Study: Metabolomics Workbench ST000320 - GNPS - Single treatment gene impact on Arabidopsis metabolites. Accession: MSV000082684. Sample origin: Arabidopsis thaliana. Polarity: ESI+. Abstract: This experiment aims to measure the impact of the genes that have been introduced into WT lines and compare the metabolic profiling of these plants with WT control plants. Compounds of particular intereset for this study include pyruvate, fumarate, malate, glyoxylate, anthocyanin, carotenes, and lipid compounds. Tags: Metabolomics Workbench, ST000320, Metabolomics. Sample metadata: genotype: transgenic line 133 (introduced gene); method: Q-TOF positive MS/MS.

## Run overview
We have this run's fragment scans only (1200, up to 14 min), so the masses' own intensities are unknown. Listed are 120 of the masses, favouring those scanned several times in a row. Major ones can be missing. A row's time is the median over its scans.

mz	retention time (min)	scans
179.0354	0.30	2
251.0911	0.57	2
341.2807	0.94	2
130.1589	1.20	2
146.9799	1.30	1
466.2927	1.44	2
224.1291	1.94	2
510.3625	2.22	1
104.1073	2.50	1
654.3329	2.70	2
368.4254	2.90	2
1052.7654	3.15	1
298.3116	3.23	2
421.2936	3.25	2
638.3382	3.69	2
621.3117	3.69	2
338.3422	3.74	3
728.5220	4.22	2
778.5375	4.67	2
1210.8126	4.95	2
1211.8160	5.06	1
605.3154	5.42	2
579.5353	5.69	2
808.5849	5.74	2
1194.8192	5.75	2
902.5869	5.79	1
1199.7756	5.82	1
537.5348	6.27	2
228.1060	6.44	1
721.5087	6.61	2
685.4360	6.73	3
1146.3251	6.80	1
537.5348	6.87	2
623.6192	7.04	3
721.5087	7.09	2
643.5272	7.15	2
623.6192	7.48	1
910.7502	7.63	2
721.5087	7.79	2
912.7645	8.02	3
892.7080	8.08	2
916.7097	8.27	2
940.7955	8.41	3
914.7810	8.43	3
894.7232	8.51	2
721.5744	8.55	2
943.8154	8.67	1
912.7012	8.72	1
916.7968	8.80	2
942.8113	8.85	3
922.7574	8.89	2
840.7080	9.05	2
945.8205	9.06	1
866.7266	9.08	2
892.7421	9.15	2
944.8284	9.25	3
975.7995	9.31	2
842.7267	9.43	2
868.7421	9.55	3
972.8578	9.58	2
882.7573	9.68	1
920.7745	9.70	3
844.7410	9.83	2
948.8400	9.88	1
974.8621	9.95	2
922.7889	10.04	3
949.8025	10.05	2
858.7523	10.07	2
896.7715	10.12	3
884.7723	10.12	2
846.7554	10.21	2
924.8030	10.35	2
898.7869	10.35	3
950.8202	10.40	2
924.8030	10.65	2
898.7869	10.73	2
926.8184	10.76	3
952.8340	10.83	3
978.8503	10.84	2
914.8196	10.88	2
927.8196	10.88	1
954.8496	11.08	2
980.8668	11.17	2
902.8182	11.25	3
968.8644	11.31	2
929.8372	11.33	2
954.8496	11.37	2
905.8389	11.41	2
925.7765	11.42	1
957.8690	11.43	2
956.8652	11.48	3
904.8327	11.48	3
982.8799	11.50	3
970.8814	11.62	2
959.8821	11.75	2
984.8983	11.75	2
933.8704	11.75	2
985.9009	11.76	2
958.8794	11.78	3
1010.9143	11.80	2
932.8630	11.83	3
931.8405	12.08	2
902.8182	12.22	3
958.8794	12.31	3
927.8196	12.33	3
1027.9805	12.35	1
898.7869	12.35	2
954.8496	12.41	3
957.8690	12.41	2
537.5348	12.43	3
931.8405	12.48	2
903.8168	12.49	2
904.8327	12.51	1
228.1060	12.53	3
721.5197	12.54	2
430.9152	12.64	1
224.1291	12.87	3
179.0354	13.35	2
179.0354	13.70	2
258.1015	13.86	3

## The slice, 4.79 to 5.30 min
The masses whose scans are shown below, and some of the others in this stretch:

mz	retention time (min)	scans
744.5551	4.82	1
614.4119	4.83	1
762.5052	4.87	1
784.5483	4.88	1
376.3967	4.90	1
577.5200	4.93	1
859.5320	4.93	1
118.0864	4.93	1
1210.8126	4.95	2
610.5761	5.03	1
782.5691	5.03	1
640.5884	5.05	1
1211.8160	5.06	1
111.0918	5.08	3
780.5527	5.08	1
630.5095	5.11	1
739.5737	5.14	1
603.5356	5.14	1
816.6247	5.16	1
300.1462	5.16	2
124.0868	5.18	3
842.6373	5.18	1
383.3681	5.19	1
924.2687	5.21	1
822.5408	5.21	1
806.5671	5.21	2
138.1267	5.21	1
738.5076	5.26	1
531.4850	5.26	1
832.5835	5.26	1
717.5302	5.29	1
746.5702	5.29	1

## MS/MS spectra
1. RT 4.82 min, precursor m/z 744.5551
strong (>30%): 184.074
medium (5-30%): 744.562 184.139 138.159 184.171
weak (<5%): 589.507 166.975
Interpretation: Composition C41H79NO8P+; not identified further.

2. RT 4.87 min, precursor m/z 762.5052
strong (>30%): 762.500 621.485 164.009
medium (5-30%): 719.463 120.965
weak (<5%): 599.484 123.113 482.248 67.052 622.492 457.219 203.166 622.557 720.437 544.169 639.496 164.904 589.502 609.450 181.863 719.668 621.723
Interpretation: Peaks explained: 719.463 C39H69NaO8P+, 164.009 C2H8NNaO4P+. Likely formula C41H74NO8P ([M+Na]+, ion C41H74NNaO8P+). Class: Glycerophospholipids.

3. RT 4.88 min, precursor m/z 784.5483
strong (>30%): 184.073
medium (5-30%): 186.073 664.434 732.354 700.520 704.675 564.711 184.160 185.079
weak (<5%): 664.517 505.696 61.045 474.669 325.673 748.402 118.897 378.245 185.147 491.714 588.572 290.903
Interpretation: Peaks explained: 588.572 C39H74NO2+, 184.073 C5H15NO4P+. Ion formula probably C43H79NO9P+.

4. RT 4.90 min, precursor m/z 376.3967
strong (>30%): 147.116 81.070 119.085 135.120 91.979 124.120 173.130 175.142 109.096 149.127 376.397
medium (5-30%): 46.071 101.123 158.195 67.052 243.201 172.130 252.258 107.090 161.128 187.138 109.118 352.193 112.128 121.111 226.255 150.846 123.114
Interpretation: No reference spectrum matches. No formula scored well. Fragments with one fitting formula: 161.128 C7H17N2O2+, 119.085 C9H11+, 81.070 C6H9+.

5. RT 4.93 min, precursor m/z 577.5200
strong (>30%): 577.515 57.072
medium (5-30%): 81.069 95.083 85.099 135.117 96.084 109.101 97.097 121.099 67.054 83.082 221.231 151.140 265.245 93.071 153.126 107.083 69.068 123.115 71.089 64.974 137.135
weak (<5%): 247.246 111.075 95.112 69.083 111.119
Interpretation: Assigned ions: 135.117 C10H15+, 81.069 C6H9+. Composition C37H69O4+; not identified further.

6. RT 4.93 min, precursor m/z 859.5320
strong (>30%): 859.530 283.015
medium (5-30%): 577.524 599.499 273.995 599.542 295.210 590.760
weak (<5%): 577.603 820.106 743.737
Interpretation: Ion formula probably C43H81NaO13P+. This scan alone may not settle the call.

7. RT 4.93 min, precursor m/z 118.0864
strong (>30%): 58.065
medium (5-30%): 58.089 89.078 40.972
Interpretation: Composition C5H12NO2+; not identified further.

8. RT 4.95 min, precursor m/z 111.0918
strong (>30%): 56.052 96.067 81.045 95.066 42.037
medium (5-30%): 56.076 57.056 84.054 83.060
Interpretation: Peaks explained: 83.060 C4H7N2+, 81.045 C4H5N2+. Composition C6H11N2+; not identified further. Much of the strong signal is not assigned to this ion.

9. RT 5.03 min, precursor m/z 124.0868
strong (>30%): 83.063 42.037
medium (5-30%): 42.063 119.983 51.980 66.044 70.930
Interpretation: Ion formula probably C6H10N3+. Much of the strong signal is not assigned to this ion.

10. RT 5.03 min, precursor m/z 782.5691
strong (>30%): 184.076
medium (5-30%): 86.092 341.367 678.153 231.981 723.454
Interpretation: Likely formula C44H80NO8P ([M+H]+, ion C44H81NO8P+). Class: Glycerophospholipids.

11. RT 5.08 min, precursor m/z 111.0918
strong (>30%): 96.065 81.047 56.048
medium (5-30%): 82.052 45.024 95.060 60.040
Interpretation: Composition C6H11N2+; not identified further. Much of the strong signal is not assigned to this ion.

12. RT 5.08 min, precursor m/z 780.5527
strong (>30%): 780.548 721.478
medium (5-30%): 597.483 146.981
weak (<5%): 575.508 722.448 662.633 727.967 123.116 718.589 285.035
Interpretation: Assigned ions: 721.478 C39H71NaO8P+, 146.981 C2H5NaO4P+, 123.116 C9H15+. Likely formula C42H80NO8P ([M+Na]+, ion C42H80NNaO8P+). Class: Glycerophospholipids.

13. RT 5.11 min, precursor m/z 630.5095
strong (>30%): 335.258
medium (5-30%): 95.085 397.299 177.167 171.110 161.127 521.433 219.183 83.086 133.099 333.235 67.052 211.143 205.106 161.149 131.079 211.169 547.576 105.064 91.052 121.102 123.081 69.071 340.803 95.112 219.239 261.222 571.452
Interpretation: Peaks explained: 521.433 C36H57O2+, 335.258 C21H35O3+, 211.169 C13H23O2+, 205.106 C9H17O5+, 95.085 C7H11+, 83.086 C6H11+. [M+NH4]+ of DG 18:3_18:3, C39H64O5 (rule-based lipid annotation).

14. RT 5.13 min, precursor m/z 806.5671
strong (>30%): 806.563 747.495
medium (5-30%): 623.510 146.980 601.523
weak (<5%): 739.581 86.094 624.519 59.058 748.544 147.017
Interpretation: Likely the lipid PC 36:3 (C44H82NO8P, [M+Na]+).

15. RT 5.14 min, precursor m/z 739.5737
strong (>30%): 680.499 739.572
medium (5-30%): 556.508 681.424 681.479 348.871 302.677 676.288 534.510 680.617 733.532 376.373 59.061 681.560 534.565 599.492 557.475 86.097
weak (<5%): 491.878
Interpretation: Likely the lipid SM 35:1;O2 (C40H81N2O6P, [M+Na]+).

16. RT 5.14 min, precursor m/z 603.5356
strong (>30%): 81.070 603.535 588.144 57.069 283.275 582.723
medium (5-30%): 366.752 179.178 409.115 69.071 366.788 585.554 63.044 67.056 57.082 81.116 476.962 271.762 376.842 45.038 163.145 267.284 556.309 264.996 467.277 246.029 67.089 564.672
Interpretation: Peaks explained: 81.070 C6H9+, 63.044 C2H7O2+. Ion formula probably C39H71O4+.

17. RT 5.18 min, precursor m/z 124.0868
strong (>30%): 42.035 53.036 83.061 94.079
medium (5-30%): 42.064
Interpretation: Ion formula probably C6H10N3+.

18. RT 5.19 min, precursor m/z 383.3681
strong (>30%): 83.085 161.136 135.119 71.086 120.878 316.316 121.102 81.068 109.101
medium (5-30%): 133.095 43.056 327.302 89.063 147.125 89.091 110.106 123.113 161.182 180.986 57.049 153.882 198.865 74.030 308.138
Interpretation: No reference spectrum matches. No formula scored well. Fragments with one fitting formula: 109.101 C8H13+, 83.085 C6H11+, 71.086 C5H11+.

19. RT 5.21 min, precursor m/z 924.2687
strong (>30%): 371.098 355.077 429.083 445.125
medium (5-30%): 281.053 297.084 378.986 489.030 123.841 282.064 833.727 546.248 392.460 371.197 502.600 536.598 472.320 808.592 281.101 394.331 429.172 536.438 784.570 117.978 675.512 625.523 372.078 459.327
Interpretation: Likely siloxane background ion. This scan alone may not settle the call.

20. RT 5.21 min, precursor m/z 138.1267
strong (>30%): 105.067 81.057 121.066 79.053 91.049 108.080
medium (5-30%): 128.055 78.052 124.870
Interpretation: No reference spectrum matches. No formula scored well. Mass differences fit C3H9N to 79.053. Fragments with one fitting formula: 79.053 C6H7+.

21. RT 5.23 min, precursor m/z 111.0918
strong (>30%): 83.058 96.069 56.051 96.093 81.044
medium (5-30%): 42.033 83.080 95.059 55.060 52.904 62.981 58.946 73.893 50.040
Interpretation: Composition C6H11N2+; not identified further. This scan alone may not settle the call. Much of the strong signal is not assigned to this ion.

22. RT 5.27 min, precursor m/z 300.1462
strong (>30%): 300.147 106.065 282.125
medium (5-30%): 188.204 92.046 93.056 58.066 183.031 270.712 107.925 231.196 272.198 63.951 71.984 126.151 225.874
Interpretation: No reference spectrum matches. No formula scored well. Fragments with one fitting formula: 106.065 C7H8N+, 58.066 C3H8N+.

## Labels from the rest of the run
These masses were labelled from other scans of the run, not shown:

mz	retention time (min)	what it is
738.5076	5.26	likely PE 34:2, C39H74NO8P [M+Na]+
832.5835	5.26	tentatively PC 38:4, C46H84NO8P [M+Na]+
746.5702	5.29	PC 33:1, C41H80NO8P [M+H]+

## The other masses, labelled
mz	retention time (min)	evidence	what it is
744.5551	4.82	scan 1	probably C41H79NO8P+
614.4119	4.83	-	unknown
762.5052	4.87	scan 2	probably C41H74NO8P [M+Na]+
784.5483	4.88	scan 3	tentatively C43H79NO9P+
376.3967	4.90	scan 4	unknown
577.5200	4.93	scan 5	probably C37H69O4+
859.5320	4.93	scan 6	tentatively C43H81NaO13P+
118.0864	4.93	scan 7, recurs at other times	C5H12NO2+ (perhaps background, or a peak's tail)
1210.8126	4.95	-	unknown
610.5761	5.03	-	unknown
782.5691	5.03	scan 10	probably C44H80NO8P [M+H]+
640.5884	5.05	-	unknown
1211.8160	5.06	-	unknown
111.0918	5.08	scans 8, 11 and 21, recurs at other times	probably C6H11N2+ (the spectrum may be mixed) (perhaps background, or a peak's tail)
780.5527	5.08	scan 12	probably C42H80NO8P [M+Na]+
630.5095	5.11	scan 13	DG 18:3_18:3, C39H64O5 [M+NH4]+
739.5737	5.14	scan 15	likely SM 35:1;O2, C40H81N2O6P [M+Na]+
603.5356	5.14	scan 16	tentatively C39H71O4+
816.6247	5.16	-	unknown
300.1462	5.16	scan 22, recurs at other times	unknown (perhaps background, or a peak's tail)
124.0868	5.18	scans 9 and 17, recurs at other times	tentatively C6H10N3+ (the spectrum may be mixed) (perhaps background, or a peak's tail)
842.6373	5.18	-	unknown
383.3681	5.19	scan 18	unknown
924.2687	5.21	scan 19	probably a siloxane background ion
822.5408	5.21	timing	probably [M+K]+ of the molecule that gives 806.5671 (likely PC 36:3)
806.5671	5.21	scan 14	likely PC 36:3, C44H82NO8P [M+Na]+
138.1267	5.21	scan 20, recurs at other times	unknown (perhaps background, or a peak's tail)
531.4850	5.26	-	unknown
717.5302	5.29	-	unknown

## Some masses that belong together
- At 5.21 min, 2 masses probably come from one molecule, likely PC 36:3 (C44H82NO8P): 806.5671 [M+Na]+ and 822.5408 [M+K]+.